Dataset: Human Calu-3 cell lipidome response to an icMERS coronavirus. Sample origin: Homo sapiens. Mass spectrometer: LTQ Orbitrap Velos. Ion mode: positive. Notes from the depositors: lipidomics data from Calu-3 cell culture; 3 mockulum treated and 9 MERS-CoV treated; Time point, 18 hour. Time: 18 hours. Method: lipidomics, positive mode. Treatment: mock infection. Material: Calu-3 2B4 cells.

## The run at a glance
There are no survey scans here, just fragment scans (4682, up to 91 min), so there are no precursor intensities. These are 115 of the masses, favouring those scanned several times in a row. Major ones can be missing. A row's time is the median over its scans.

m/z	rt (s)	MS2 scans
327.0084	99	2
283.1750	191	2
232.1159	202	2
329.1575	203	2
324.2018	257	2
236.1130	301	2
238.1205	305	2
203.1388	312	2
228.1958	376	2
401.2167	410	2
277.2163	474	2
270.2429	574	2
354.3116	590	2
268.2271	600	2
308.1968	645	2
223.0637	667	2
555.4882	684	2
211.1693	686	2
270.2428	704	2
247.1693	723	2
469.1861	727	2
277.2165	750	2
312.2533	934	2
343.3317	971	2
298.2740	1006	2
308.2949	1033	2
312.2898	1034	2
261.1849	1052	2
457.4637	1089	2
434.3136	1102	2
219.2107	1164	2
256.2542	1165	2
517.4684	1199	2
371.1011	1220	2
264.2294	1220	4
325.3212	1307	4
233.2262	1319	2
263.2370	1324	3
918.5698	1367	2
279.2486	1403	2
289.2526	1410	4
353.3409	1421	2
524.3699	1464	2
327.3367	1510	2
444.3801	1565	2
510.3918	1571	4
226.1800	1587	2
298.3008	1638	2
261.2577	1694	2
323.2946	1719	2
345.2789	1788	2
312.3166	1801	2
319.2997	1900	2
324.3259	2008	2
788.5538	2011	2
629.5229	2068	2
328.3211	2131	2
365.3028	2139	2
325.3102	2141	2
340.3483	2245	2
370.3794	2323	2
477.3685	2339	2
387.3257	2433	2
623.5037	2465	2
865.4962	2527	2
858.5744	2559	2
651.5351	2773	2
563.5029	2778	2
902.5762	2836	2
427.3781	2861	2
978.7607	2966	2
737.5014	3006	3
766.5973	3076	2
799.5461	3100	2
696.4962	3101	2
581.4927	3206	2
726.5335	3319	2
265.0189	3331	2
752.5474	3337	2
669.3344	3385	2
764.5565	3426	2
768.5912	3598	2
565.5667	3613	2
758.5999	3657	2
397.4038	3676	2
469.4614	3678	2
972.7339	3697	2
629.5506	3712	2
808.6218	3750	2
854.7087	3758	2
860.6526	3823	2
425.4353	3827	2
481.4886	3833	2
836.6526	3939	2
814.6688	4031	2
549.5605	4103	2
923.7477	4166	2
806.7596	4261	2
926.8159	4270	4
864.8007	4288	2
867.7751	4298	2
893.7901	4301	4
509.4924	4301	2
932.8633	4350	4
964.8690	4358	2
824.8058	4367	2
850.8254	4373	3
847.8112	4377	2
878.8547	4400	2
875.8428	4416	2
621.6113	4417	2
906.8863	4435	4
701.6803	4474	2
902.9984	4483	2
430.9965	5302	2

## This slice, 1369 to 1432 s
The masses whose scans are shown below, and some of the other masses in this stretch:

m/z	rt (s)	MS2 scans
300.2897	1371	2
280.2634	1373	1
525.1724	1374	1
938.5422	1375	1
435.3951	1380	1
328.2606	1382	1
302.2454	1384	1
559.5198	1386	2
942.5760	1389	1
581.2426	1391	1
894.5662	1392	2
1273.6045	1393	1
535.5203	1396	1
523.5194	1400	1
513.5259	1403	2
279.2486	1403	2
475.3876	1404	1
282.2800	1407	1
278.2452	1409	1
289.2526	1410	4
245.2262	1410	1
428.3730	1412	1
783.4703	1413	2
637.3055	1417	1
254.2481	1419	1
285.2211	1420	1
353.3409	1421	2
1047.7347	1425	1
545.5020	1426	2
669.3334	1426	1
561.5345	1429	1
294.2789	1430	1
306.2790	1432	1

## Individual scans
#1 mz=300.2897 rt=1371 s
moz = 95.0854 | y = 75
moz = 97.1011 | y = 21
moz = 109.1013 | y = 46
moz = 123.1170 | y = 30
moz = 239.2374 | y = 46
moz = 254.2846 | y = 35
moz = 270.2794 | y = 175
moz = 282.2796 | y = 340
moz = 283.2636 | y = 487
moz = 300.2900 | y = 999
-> [M+H]+ of C18H37NO2; probably Palmitoylethanolamide, CCCCCCCCCCCCCCCC(=O)NCCO or a near isomer. Estimated probability 0.72. Likely class: Organonitrogen compounds.
Peak formulas, by exact mass: 300.2900: C18H38NO2+ (precursor) | 283.2636: C18H35O2+ | 282.2796: C18H36NO+ | 270.2794: C17H36NO+ | 254.2846: C17H36N+ | 239.2374: C16H31O+ | 123.1170: C9H15+ | 109.1013: C8H13+ | 97.1011: C7H13+ | 95.0854: C7H11+

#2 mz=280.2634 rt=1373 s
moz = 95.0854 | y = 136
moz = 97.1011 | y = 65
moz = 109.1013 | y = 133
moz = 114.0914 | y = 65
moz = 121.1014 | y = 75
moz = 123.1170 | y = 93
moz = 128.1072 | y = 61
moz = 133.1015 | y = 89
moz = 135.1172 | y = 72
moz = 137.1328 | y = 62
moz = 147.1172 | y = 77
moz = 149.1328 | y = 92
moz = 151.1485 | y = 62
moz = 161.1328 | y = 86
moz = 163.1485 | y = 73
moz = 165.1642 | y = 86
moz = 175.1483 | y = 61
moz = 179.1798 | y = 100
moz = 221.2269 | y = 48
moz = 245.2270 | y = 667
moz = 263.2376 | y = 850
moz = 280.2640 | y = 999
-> The ion is C18H34NO+. Estimated probability 1.00. Likely class: Fatty Acyls.
Peak formulas, by exact mass: 280.2640: C18H34NO+ (precursor) | 263.2376: C18H31O+ | 245.2270: C18H29+ | 221.2269: C16H29+ | 179.1798: C13H23+ | 165.1642: C12H21+ | 163.1485: C12H19+ | 151.1485: C11H19+ | 149.1328: C11H17+ | 147.1172: C11H15+ | 137.1328: C10H17+ | 135.1172: C10H15+ | 133.1015: C10H13+ | 128.1072: C7H14NO+ | 123.1170: C9H15+ | 121.1014: C9H13+ | 114.0914: C6H12NO+ | 109.1013: C8H13+ | 97.1011: C7H13+ | 95.0854: C7H11+

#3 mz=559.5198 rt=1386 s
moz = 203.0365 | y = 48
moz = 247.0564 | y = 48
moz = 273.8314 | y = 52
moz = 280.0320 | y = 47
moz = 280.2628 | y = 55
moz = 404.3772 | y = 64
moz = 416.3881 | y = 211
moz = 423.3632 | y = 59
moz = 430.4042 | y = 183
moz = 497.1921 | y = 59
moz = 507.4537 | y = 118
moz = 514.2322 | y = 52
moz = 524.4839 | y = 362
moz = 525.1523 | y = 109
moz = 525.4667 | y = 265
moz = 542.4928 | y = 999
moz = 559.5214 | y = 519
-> Ion formula probably C36H67N2O2+. Estimated probability 0.81.
Peak formulas, by exact mass: 559.5214: C36H67N2O2+ (precursor) | 542.4928: C36H64NO2+ | 524.4839: C36H62NO+ | 430.4042: C29H52NO+ | 416.3881: C28H50NO+ | 280.2628: C18H34NO+

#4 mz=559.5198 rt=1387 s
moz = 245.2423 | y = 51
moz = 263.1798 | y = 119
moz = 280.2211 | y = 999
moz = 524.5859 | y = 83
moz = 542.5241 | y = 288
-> Ion formula probably C36H67N2O2+. A better scan would help confirm this.

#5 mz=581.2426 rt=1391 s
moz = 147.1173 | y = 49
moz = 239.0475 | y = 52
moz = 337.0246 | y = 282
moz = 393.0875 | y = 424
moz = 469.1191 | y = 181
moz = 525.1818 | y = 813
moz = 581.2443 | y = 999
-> Losses from the precursor: C4H8 to 525.1818. Small ions: 147.1173 C11H15+. Ranked ion formulas (unconfirmed): C29H43O8P2+, score 0.17.

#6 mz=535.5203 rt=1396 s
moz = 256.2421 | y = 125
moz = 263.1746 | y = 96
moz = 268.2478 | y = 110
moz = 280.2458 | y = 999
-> Ion formula probably C34H67N2O2+. Another ion of the same compound would help confirm this. Much of the strong signal is not assigned to this ion.

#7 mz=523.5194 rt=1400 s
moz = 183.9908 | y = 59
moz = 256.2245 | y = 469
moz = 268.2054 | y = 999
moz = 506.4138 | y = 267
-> Ion formula probably C33H67N2O2+. A better scan would help confirm this.

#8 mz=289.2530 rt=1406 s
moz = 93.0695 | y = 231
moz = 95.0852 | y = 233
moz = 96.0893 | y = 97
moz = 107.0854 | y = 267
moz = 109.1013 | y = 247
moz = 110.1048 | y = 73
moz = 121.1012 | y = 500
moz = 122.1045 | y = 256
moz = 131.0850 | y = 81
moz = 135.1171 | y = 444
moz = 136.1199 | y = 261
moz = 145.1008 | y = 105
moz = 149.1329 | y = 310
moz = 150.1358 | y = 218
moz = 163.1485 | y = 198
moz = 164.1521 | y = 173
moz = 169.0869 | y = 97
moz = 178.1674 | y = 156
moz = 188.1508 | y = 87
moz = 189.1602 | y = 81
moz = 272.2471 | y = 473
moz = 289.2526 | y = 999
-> The ion is C20H33O+. Estimated probability 0.93.
Peak formulas, by exact mass: 289.2526: C20H33O+ (precursor) | 163.1485: C12H19+ | 149.1329: C11H17+ | 145.1008: C11H13+ | 135.1171: C10H15+ | 131.0850: C10H11+ | 121.1012: C9H13+ | 109.1013: C8H13+ | 107.0854: C8H11+ | 95.0852: C7H11+ | 93.0695: C7H9+

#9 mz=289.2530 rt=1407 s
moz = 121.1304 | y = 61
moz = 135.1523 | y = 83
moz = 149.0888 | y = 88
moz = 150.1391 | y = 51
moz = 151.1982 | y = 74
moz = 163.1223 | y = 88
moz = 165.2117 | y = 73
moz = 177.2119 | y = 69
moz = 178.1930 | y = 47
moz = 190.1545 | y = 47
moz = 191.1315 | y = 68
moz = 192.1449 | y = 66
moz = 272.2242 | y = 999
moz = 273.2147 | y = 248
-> The ion is C20H33O+. A better scan would help confirm this.

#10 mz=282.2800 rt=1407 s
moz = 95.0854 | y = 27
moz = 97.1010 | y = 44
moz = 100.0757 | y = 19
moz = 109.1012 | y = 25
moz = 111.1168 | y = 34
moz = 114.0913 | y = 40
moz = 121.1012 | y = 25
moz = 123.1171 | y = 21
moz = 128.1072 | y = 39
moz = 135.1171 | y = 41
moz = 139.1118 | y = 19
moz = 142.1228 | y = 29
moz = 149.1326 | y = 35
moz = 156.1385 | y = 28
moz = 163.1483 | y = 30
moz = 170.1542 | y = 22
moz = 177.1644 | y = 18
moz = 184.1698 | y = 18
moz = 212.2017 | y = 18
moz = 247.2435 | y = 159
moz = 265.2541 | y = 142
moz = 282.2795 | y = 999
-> The ion is C18H36NO+. Estimated probability 0.98. Likely class: Fatty Acyls.
Peak formulas, by exact mass: 282.2795: C18H36NO+ (precursor) | 212.2017: C13H26NO+ | 184.1698: C11H22NO+ | 170.1542: C10H20NO+ | 156.1385: C9H18NO+ | 149.1326: C11H17+ | 142.1228: C8H16NO+ | 139.1118: C9H15O+ | 135.1171: C10H15+ | 128.1072: C7H14NO+ | 123.1171: C9H15+ | 121.1012: C9H13+ | 114.0913: C6H12NO+ | 111.1168: C8H15+ | 109.1012: C8H13+ | 100.0757: C5H10NO+ | 97.1010: C7H13+ | 95.0854: C7H11+

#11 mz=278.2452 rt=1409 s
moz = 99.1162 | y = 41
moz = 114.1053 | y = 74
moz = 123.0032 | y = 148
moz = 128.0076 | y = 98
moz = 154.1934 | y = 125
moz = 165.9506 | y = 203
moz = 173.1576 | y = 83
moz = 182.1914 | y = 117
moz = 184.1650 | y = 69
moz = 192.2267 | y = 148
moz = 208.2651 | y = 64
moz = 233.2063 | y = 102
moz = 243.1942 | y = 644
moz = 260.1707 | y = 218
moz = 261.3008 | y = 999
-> Ion formula probably C16H33NNaO+. Another ion of the same compound would help confirm this.

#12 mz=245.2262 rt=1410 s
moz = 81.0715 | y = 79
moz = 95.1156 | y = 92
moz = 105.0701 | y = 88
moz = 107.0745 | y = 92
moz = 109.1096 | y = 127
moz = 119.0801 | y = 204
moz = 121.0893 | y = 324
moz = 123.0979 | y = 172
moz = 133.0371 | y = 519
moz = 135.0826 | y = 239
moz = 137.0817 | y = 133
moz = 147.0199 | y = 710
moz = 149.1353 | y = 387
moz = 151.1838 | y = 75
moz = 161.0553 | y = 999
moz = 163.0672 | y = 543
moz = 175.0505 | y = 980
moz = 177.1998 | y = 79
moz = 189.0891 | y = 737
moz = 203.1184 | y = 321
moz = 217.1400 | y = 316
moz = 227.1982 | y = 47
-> The ion is C18H29+. A better scan would help confirm this. Much of the strong signal is not assigned to this ion.

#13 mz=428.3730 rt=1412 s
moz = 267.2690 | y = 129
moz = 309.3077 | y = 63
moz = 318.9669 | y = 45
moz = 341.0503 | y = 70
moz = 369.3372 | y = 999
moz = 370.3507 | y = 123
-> Ion formula probably C25H50NO4+. A better scan would help confirm this. Estimated probability 0.90.
Peak formulas, by exact mass: 369.3372: C23H45O3+ | 267.2690: C18H35O+

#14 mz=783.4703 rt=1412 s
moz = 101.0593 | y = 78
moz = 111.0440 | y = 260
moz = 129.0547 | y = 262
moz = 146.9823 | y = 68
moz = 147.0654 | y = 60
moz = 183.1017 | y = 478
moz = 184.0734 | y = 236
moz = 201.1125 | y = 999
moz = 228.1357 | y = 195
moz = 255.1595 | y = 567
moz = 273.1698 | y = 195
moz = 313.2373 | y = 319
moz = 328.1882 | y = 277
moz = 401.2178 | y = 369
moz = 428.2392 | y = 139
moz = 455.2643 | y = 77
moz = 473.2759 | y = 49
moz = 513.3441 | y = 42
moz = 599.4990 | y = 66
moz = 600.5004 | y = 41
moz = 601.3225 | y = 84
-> Small ions: 147.0654 C6H11O4+, 129.0547 C6H9O3+, 111.0440 C6H7O2+.

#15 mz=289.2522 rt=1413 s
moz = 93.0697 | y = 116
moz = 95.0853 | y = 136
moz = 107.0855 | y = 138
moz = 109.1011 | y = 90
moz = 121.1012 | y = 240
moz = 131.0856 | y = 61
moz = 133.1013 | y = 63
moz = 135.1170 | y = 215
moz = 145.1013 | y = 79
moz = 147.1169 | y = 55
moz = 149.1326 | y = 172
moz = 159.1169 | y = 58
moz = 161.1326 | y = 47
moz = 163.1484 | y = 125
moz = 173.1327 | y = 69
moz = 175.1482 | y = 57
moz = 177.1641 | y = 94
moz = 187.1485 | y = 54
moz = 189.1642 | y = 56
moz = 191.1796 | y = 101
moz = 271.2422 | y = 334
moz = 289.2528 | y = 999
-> Likely formula C20H32O ([M+H]+, ion C20H33O+). Estimated probability 0.80.
Peak formulas, by exact mass: 289.2528: C20H33O+ (precursor) | 271.2422: C20H31+ | 191.1796: C14H23+ | 189.1642: C14H21+ | 187.1485: C14H19+ | 177.1641: C13H21+ | 175.1482: C13H19+ | 173.1327: C13H17+ | 163.1484: C12H19+ | 161.1326: C12H17+ | 159.1169: C12H15+ | 149.1326: C11H17+ | 147.1169: C11H15+ | 145.1013: C11H13+ | 135.1170: C10H15+ | 133.1013: C10H13+ | 131.0856: C10H11+ | 121.1012: C9H13+ | 109.1011: C8H13+ | 107.0855: C8H11+ | 95.0853: C7H11+ | 93.0697: C7H9+

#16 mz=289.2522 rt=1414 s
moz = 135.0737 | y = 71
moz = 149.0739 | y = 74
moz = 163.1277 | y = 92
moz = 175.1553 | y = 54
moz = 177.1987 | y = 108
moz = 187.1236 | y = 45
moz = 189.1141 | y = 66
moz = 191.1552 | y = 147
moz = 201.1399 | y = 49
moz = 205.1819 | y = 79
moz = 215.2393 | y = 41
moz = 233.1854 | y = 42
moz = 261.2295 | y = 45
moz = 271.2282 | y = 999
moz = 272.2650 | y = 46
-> The ion is C20H33O+. A better scan would help confirm this. Much of the strong signal is not assigned to this ion.

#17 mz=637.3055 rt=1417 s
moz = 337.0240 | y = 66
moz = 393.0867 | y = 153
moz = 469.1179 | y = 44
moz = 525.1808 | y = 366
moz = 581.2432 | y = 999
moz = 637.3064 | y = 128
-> Losses from the precursor: C4H8 to 581.2432. Ranked ion formulas (unconfirmed): C29H49O15+, score 0.69. The first would be C29H48O15 as [M+H]+. Under C29H49O15+: assigned product ions: 581.2432 C25H41O15+, 525.1808 C21H33O15+, 469.1179 C17H25O15+, 393.0867 C11H21O15+.

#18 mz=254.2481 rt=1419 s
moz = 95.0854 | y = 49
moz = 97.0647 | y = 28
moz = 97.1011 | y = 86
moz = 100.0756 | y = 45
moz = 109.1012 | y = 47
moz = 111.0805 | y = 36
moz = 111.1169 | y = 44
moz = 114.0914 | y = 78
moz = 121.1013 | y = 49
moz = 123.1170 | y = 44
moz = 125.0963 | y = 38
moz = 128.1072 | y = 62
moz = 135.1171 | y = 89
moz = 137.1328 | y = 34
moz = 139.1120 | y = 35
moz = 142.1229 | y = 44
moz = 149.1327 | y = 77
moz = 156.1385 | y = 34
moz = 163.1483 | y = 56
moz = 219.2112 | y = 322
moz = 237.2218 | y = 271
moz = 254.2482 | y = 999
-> Likely formula C16H31NO ([M+H]+, ion C16H32NO+). Estimated probability 0.91.
Peak formulas, by exact mass: 254.2482: C16H32NO+ (precursor) | 237.2218: C16H29O+ | 219.2112: C16H27+ | 156.1385: C9H18NO+ | 142.1229: C8H16NO+ | 139.1120: C9H15O+ | 137.1328: C10H17+ | 135.1171: C10H15+ | 128.1072: C7H14NO+ | 125.0963: C8H13O+ | 123.1170: C9H15+ | 121.1013: C9H13+ | 114.0914: C6H12NO+ | 111.1169: C8H15+ | 111.0805: C7H11O+ | 109.1012: C8H13+ | 100.0756: C5H10NO+ | 97.1011: C7H13+ | 97.0647: C6H9O+ | 95.0854: C7H11+

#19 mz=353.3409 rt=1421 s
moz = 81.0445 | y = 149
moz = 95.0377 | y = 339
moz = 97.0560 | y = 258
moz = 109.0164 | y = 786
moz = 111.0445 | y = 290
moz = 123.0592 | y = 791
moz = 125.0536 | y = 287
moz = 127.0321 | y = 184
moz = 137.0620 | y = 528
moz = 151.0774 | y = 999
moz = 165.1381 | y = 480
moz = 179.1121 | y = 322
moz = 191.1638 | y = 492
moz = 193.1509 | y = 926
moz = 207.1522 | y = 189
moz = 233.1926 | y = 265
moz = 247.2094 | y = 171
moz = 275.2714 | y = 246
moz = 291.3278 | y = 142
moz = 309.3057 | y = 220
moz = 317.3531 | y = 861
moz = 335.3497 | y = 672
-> The ion is C23H45O2+. A better scan would help confirm this. Much of the strong signal is not assigned to this ion.

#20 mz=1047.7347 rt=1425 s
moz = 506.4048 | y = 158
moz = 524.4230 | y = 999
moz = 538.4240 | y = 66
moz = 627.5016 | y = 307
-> The ion is C52H109N2O14P2+. A better scan would help confirm this. Much of the strong signal is not assigned to this ion.

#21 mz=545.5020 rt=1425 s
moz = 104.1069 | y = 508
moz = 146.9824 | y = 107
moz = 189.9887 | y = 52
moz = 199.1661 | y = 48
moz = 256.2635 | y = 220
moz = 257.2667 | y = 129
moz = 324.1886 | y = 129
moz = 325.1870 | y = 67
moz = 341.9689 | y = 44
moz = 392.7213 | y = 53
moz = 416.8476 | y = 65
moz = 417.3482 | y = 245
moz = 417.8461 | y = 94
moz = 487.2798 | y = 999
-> Ion formula probably C33H66N2NaO2+. Another ion of the same compound would help confirm this. Much of the strong signal is not assigned to this ion.

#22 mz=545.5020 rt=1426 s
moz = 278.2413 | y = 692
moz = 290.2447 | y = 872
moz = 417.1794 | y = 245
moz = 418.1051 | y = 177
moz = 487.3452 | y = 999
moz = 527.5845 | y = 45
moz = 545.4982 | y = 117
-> Ion formula probably C33H66N2NaO2+. Another ion of the same compound would help confirm this. Much of the strong signal is not assigned to this ion.

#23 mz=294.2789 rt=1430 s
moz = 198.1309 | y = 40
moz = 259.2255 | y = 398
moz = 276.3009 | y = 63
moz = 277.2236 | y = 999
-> Ion formula probably C19H36NO+. A better scan would help confirm this. Much of the strong signal is not assigned to this ion.

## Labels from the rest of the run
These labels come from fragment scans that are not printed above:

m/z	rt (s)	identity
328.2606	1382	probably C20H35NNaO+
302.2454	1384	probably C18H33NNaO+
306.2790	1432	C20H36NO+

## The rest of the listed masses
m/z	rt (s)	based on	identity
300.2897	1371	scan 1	likely Palmitoylethanolamide or an isomer, C18H37NO2 [M+H]+
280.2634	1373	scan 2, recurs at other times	C18H34NO+ (perhaps background, or a peak's tail)
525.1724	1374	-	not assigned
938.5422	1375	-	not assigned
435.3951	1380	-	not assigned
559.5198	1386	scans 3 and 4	tentatively C36H67N2O2+
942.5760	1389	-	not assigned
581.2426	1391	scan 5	not assigned
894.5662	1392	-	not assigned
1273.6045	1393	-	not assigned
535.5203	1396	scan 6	tentatively C34H67N2O2+ (the spectrum may be mixed)
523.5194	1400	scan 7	tentatively C33H67N2O2+
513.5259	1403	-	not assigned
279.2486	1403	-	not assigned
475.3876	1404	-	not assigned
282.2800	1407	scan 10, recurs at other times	C18H36NO+ (perhaps background, or a peak's tail)
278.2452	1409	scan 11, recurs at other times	tentatively C16H33NNaO+ (perhaps background, or a peak's tail)
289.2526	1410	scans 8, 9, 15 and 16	probably C20H32O [M+H]+
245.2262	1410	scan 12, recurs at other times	probably C18H29+ (the spectrum may be mixed) (perhaps background, or a peak's tail)
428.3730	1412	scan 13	tentatively C25H50NO4+
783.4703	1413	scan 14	not assigned
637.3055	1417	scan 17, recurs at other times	not assigned (perhaps background, or a peak's tail)
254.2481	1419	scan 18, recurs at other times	probably C16H31NO [M+H]+ (perhaps background, or a peak's tail)
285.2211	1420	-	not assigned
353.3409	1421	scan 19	probably C23H45O2+ (the spectrum may be mixed)
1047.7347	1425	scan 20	probably C52H109N2O14P2+ (the spectrum may be mixed)
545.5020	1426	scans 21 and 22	tentatively C33H66N2NaO2+ (the spectrum may be mixed)
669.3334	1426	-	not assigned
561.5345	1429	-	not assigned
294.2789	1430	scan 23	tentatively C19H36NO+ (the spectrum may be mixed)